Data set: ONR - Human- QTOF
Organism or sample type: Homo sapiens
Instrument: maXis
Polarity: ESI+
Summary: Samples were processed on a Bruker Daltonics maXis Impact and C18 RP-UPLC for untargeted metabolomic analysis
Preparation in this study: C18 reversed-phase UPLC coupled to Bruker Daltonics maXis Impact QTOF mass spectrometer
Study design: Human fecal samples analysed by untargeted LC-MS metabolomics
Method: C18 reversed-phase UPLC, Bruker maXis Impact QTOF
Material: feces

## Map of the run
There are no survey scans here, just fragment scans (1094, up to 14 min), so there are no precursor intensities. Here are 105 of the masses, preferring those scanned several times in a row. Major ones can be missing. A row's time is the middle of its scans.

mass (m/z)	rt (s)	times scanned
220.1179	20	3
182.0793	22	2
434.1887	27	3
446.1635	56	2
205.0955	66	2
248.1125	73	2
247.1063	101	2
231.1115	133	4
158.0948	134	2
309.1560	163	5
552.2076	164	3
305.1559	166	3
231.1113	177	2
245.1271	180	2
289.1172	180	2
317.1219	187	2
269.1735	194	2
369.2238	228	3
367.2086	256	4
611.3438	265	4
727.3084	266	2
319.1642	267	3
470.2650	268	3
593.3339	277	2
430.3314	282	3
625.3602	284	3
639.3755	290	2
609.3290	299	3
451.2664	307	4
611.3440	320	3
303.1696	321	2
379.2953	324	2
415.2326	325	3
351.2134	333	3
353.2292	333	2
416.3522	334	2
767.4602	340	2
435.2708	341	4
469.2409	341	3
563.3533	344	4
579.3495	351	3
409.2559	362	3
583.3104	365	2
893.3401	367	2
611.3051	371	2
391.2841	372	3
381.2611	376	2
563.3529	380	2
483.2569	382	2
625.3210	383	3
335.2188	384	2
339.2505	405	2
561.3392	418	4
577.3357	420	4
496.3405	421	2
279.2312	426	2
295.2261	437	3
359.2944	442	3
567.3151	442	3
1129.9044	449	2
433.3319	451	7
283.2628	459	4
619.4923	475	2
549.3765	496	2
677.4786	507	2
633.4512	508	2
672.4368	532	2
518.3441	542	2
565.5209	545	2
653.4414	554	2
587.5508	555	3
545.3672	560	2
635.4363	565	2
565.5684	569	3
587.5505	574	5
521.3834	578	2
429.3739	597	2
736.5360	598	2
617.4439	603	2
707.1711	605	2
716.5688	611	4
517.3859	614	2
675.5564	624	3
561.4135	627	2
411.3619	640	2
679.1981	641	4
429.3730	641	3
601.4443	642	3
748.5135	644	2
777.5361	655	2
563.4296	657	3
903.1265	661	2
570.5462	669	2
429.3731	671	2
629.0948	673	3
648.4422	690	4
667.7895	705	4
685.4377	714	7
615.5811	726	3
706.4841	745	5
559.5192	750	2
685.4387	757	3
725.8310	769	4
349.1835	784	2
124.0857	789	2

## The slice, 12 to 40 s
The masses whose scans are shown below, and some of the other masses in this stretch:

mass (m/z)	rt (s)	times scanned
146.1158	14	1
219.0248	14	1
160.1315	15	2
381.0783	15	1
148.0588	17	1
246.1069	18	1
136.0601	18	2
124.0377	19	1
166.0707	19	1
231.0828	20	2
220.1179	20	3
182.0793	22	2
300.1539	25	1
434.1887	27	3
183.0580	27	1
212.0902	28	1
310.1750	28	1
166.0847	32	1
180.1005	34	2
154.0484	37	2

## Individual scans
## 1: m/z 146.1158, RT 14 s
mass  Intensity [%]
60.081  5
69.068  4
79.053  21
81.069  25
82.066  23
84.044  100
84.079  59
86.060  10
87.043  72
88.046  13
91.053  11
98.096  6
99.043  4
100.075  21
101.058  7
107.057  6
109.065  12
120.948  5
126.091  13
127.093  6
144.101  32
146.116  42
The ion is C7H16NO2+. Estimated probability 0.98.
Peaks: 60.081 C3H10N+ (loss of C4H6O2); 69.068 C5H9+ (loss of C2H7NO2); 79.053 C6H7+; 81.069 C6H9+; 82.066 C5H8N+; 84.044 C4H6NO+; 84.079 C5H10N+ (loss of C2H6O2); 86.060 C4H8NO+ (loss of C3H8O); 87.043 C4H7O2+ (loss of C3H9N); 98.096 C6H12N+ (loss of CH4O2); 100.075 C5H10NO+ (loss of C2H6O); 101.058 C5H9O2+ (loss of C2H7N); 146.116 C7H16NO2+ precursor

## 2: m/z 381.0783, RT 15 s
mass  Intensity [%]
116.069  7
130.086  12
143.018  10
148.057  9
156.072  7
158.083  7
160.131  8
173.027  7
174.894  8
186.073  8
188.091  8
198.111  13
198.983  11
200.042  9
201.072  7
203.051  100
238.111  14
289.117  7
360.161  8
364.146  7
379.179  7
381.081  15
Small ions: 130.086 C6H12NO2+, 116.069 C5H10NO2+. Candidate ion formulas, none certain: C13H21N2O7S2+ 0.09. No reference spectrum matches.

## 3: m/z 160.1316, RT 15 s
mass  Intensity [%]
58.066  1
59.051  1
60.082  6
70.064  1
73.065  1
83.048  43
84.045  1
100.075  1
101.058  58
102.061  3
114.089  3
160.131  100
The ion is C8H18NO2+. Estimated probability 1.00.
Peaks: 83.048 C5H7O+; 101.058 C5H9O2+ (loss of C3H9N); 114.089 C6H12NO+ (loss of C2H6O); 160.131 C8H18NO2+ precursor

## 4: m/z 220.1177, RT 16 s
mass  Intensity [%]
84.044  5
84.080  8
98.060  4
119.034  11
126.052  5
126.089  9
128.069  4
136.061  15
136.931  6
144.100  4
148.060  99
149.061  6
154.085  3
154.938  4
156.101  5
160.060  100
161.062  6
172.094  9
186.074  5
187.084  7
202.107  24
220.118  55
[M+H]+ of C10H13N5O; a weak lead is Zeatin, CC(=CCNc1nc[nH]c2ncnc1-2)CO or something close to it. Estimated probability 0.61. Class: Imidazopyrimidines.
Structure candidates for C10H13N5O [M+H]+, most likely first: 0.49 Zeatin, CC(=CCNc1nc[nH]c2ncnc1-2)CO; 0.07 CC1(C)OC1CNc1ncnc2nc[nH]c12 (in silico); 0.04 3-ethyl-1-(7H-purin-6-yl)azetidin-3-ol, CCC1(O)CN(c2ncnc3nc[nH]c23)C1; 0.40 something else
Peaks: 84.044 C4H6NO+; 84.080 C5H10N+; 119.034 C5H3N4+; 126.089 C7H12NO+ (loss of C3H2N4); 136.061 C5H6N5+ (loss of C5H8O); 148.060 C6H6N5+ (loss of C4H8O); 160.060 C7H6N5+ (loss of C3H8O); 202.107 C10H12N5+ (loss of H2O); 220.118 C10H14N5O+ precursor

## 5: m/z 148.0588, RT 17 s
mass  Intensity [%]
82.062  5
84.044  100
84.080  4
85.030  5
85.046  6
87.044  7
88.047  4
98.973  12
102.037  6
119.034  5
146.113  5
Ion C5H10NO4+, likely [M+H]+ of C5H9NO4; structure open. This scan alone may not settle the call. Estimated probability 0.71.
Structure candidates for C5H9NO4 [M+H]+, most likely first: 0.48 glutamic acid, NC(CCC(=O)O)C(=O)O; 0.52 something else
Peaks: 84.044 C4H6NO+ (loss of CH2O2 + H2O); 87.044 C4H7O2+ (loss of CH3NO2); 119.034 C4H7O4+ (loss of CH3N)

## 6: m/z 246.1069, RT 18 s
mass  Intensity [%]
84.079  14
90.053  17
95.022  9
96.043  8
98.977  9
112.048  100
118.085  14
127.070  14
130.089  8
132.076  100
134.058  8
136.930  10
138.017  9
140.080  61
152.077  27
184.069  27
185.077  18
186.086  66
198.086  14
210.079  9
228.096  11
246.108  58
Losses from the precursor: H2O to 228.096. Candidate ion formulas, none certain: C9H16N3O5+ 0.67. If right, neutral C9H15N3O5, [M+H]+. Assuming C9H16N3O5+: assigned ions: 228.096 C9H14N3O4+, 198.086 C8H12N3O3+, 186.086 C7H12N3O3+, 184.069 C7H10N3O3+, 140.080 C6H10N3O+, 138.017 C6H4NO3+, 134.058 C8H8NO+, 132.076 C4H10N3O2+, 118.085 C5H12NO2+, 112.048 C4H6N3O+, 96.043 C5H6NO+, 95.022 C4H3N2O+, 90.053 C3H8NO2+, 84.079 C5H10N+. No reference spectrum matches.

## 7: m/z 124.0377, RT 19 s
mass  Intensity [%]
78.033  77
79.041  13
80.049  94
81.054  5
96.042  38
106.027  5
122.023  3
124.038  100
[M+H]+ of C6H5NO2, probably nicotinic acid, O=C(O)c1cccnc1. Estimated probability 0.89. Class: Pyridines and derivatives.
Structure candidates for C6H5NO2 [M+H]+, most likely first: 0.89 nicotinic acid, O=C(O)c1cccnc1; 0.11 something else
Peaks: 78.033 C5H4N+ (loss of CH2O2); 80.049 C5H6N+ (loss of CO2); 96.042 C5H6NO+ (loss of CO); 106.027 C6H4NO+ (loss of H2O); 124.038 C6H6NO2+ precursor

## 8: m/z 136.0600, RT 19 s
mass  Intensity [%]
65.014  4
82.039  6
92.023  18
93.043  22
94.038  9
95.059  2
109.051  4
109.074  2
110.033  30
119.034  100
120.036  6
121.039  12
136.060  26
The ion is C5H6N5+. Estimated probability 1.00. Class: Imidazopyrimidines.
Peaks: 65.014 C3HN2+ (loss of C2H5N3); 82.039 C3H4N3+ (loss of C2H2N2); 92.023 C4H2N3+ (loss of CH4N2); 94.038 C4H4N3+ (loss of CH2N2); 119.034 C5H3N4+ (loss of NH3); 136.060 C5H6N5+ precursor

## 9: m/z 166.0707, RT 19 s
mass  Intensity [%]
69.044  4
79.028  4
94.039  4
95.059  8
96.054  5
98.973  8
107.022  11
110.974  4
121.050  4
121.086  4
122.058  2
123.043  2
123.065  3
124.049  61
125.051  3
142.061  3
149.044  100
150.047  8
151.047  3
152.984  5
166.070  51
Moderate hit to 7-MeG, Cn1cnc2[nH]c(=N)nc(O)c21; C6H7N5O as [M+H]+. The formula is firmer than the structure. The isomer 9-Methylguanine (Cn1cnc2c(=O)[nH]c(N)nc21) fits about as well.
Peaks: 69.044 C3H5N2+ (loss of C3H3N3O); 79.028 C4H3N2+ (loss of C2H5N3O); 94.039 C4H4N3+ (loss of C2H4N2O); 96.054 C4H6N3+ (loss of C2H2N2O); 107.022 C5H3N2O+ (loss of CH5N3); 121.050 C5H5N4+ (loss of CH3NO); 123.065 C5H7N4+ (loss of HNCO); 124.049 C5H6N3O+ (loss of CH2N2); 149.044 C6H5N4O+ (loss of NH3); 166.070 C6H8N5O+ precursor

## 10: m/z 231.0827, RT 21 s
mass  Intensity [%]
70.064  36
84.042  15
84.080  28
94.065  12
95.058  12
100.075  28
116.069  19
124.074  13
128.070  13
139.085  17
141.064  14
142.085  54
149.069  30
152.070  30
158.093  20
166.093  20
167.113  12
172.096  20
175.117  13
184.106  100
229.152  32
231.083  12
Small ions: 84.080 C5H10N+, 70.064 C4H8N+. No formula scored well. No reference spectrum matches.

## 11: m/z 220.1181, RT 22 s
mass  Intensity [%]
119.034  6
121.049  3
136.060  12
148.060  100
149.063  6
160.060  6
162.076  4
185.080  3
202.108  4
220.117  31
Tentatively Zeatin, CC(=CCNc1nc[nH]c2ncnc1-2)CO (C10H13N5O, [M+H]+). Estimated probability 0.58. Class: Imidazopyrimidines.
Structure candidates for C10H13N5O [M+H]+, most likely first: 0.58 Zeatin, CC(=CCNc1nc[nH]c2ncnc1-2)CO; 0.09 3-ethyl-1-(7H-purin-6-yl)azetidin-3-ol, CCC1(O)CN(c2ncnc3nc[nH]c23)C1; 0.33 something else
Peaks: 119.034 C5H3N4+; 136.060 C5H6N5+ (loss of C5H8O); 148.060 C6H6N5+ (loss of C4H8O); 160.060 C7H6N5+ (loss of C3H8O); 202.108 C10H12N5+ (loss of H2O); 220.117 C10H14N5O+ precursor

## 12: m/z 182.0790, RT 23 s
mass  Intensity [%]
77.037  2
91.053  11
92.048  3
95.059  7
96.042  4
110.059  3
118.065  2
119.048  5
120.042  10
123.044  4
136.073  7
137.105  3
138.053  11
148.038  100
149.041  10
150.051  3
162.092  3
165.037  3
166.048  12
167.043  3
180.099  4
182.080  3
C9H11NO3, seen as [M+H]+; assigned to Tyrosine, NC(Cc1ccc(O)cc1)C(=O)O. Estimated probability 0.91.
Structure candidates for C9H11NO3 [M+H]+, most likely first: 0.91 Tyrosine, NC(Cc1ccc(O)cc1)C(=O)O; 0.09 something else
Peaks: 91.053 C7H7+ benzyl/tropylium; 119.048 C8H7O+ (loss of CH5NO2); 120.042 C7H6NO+ (loss of C2H6O2); 123.044 C7H7O2+ (loss of C2H5NO); 136.073 C8H10NO+ tyrosine immonium; 138.053 C7H8NO2+ (loss of C2H4O); 148.038 C8H6NO2+; 166.048 C8H8NO3+ (loss of CH4); 182.080 C9H12NO3+ precursor

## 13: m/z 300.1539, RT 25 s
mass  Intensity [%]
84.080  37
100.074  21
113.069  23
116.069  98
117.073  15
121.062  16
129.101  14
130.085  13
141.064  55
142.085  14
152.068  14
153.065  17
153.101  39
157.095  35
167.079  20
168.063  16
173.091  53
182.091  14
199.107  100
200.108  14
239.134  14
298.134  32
Ion C13H22N3O5+, likely [M+H]+ of C13H21N3O5; structure open. This scan alone may not settle the call. Estimated probability 0.76.
Structure candidates, most likely first: 0.12 Thr-Thr-Pro, CC(O)C(N)C(=O)NC(C(=O)N1CCCC1C(=O)O)C(C)O as [M+H-H2O]+; 0.03 CC=C(N)C(=O)NC(C(=O)N1CCCC1C(=O)O)C(C)O as [M+H]+ (in silico); 0.85 something else
Peaks: 84.080 C5H10N+; 100.074 C5H10NO+; 113.069 C5H9N2O+; 116.069 C5H10NO2+; 129.101 C6H13N2O+; 130.085 C6H12NO2+; 141.064 C6H9N2O2+; 142.085 C7H12NO2+; 152.068 C8H10NO2+; 153.065 C7H9N2O2+; 153.101 C8H13N2O+; 157.095 C7H13N2O2+; 167.079 C8H11N2O2+; 168.063 C8H10NO3+; 173.091 C7H13N2O3+; 182.091 C8H12N3O2+; 199.107 C9H15N2O3+

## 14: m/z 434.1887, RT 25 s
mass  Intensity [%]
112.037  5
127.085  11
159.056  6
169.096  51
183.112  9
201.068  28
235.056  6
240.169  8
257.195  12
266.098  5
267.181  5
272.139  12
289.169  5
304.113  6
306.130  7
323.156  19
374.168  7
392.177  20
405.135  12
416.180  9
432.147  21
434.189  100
Ion C17H32N5O4S2+, likely [M+H]+ of C17H31N5O4S2; structure open. Estimated probability 0.82.
Peaks: 127.085 C6H11N2O+; 169.096 C8H13N2O2+; 183.112 C9H15N2O2+; 240.169 C12H22N3O2+; 257.195 C12H25N4O2+; 266.098 C9H20N3O2S2+; 289.169 C12H25N4O2S+; 304.113 C12H22N3O2S2+; 306.130 C12H24N3O2S2+; 323.156 C12H27N4O2S2+; 392.177 C15H30N5O3S2+ (loss of C2H2O); 434.189 C17H32N5O4S2+ precursor

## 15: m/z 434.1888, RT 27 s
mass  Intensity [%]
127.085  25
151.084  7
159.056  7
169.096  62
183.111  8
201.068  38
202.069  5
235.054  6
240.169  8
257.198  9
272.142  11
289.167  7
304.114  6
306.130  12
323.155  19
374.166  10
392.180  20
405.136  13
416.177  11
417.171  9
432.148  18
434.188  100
Ion C17H32N5O4S2+, likely [M+H]+ of C17H31N5O4S2; structure open. Estimated probability 0.83.
Peaks: 127.085 C6H11N2O+; 151.084 C8H11N2O+; 159.056 C6H11N2OS+; 169.096 C8H13N2O2+; 183.111 C9H15N2O2+; 240.169 C12H22N3O2+; 289.167 C12H25N4O2S+; 304.114 C12H22N3O2S2+; 306.130 C12H24N3O2S2+; 323.155 C12H27N4O2S2+; 374.166 C15H28N5O2S2+ (loss of C2H4O2); 416.177 C17H30N5O3S2+ (loss of H2O); 434.188 C17H32N5O4S2+ precursor

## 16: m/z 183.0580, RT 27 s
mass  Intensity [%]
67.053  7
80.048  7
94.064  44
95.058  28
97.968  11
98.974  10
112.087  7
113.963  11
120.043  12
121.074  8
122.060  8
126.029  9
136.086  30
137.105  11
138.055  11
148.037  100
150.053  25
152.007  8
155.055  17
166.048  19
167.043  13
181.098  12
No formula scored well. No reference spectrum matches.

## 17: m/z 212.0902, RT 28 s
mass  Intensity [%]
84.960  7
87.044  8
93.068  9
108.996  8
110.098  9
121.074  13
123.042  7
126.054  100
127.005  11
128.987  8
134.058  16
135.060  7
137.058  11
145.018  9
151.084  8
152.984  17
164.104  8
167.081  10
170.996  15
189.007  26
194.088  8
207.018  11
Ion C10H14NO4+, likely [M+H]+ of C10H13NO4; structure open. This scan alone may not settle the call. Estimated probability 0.81.
Peaks: 87.044 C4H7O2+; 93.068 C7H9+; 123.042 C7H7O2+ (loss of C3H7NO2); 126.054 C6H8NO2+ (loss of C4H6O2); 134.058 C8H8NO+ (loss of C2H6O3); 137.058 C8H9O2+ (loss of C2H5NO2)

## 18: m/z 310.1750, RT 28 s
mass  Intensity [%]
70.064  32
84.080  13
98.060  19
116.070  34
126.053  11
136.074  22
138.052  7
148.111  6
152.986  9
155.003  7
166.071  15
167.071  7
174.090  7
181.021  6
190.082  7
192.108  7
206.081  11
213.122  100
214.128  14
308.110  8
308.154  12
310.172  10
[M+H]+ of C15H23N3O4; a weak lead is Pro-Pro-Pro, O=C(O)C1CCCN1C(=O)C1CCCN1C(=O)C1CCCN1 or something close to it. This scan alone may not settle the call. Estimated probability 0.68.
Peaks: 70.064 C4H8N+; 84.080 C5H10N+; 98.060 C5H8NO+; 116.070 C5H10NO2+; 126.053 C6H8NO2+; 136.074 C8H10NO+; 138.052 C7H8NO2+; 148.111 C10H14N+; 174.090 C11H12NO+; 181.021 C7H5N2O4+; 190.082 C6H12N3O4+; 206.081 C11H12NO3+; 213.122 C10H17N2O3+ (loss of C5H7NO); 310.172 C15H24N3O4+ precursor

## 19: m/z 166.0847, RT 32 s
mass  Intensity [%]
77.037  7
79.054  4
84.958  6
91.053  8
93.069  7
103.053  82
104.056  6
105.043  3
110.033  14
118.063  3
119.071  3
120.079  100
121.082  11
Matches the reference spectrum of Phenylalanine. Formula C9H11NO2, ion [M+H]+, structure NC(Cc1ccccc1)C(=O)O.
Peaks: 79.054 C6H7+ (loss of C3H5NO2); 91.053 C7H7+ benzyl/tropylium; 93.069 C7H9+ (loss of C2H3NO2); 103.053 C8H7+ (loss of CH5NO2); 120.079 C8H10N+ phenylalanine immonium

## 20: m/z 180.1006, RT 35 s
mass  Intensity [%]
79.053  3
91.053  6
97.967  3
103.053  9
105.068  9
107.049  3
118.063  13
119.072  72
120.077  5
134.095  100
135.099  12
Ion C10H14NO2+, likely [M+H]+ of C10H13NO2; structure open. Estimated probability 0.99.
Structure candidates for C10H13NO2 [M+H]+, most likely first: 0.47 N-Methylphenylalanine, CNC(Cc1ccccc1)C(=O)O; 0.53 something else
Peaks: 91.053 C7H7+ (loss of C3H7NO2); 103.053 C8H7+ (loss of C2H7NO2); 105.068 C8H9+ (loss of C2H5NO2); 118.063 C8H8N+ (loss of C2H6O2); 134.095 C9H12N+ (loss of CH2O2)

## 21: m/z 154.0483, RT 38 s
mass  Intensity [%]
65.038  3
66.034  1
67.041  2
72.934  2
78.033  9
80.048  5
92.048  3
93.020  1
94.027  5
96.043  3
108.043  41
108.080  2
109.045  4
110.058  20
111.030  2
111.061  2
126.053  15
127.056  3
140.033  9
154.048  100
Ion C7H8NO3+, likely [M+H]+ of C7H7NO3; structure open. Estimated probability 0.98. Class: Pyridines and derivatives.
Structure candidates for C7H7NO3 [M+H]+, most likely first: 0.18 1-Methyl-6-oxo-1,6-dihydropyridine-3-carboxylic acid, Cn1cc(C(=O)O)ccc1=O; 0.82 something else
Peaks: 65.038 C5H5+ (loss of C2H3NO3); 78.033 C5H4N+ (loss of C2H4O3); 80.048 C5H6N+ (loss of C2H2O3); 92.048 C6H6N+ (loss of CH2O3); 94.027 C5H4NO+ (loss of C2H4O2); 96.043 C5H6NO+ (loss of C2H2O2); 108.043 C6H6NO+ (loss of CH2O2); 110.058 C6H8NO+ (loss of CO2); 126.053 C6H8NO2+ (loss of CO); 140.033 C6H6NO3+ (loss of CH2); 154.048 C7H8NO3+ precursor

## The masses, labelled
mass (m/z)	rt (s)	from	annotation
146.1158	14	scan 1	C7H16NO2+
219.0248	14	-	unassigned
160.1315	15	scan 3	C8H18NO2+
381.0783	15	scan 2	unassigned
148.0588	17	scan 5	probably C5H9NO4 [M+H]+
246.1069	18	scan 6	unassigned
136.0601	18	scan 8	C5H6N5+
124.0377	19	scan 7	likely nicotinic acid, C6H5NO2 [M+H]+
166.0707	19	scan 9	tentatively 7-MeG or an isomer, C6H7N5O [M+H]+
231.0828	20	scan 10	unassigned
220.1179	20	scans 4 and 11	tentatively Zeatin or an isomer, C10H13N5O [M+H]+
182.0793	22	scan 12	Tyrosine, C9H11NO3 [M+H]+
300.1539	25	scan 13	probably C13H21N3O5 [M+H]+
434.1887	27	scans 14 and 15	probably C17H31N5O4S2 [M+H]+
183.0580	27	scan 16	unassigned
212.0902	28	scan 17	probably C10H13NO4 [M+H]+
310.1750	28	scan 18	tentatively Pro-Pro-Pro or an isomer, C15H23N3O4 [M+H]+
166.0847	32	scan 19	putatively Phenylalanine, C9H11NO2 [M+H]+
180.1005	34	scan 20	probably C10H13NO2 [M+H]+
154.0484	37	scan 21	probably C7H7NO3 [M+H]+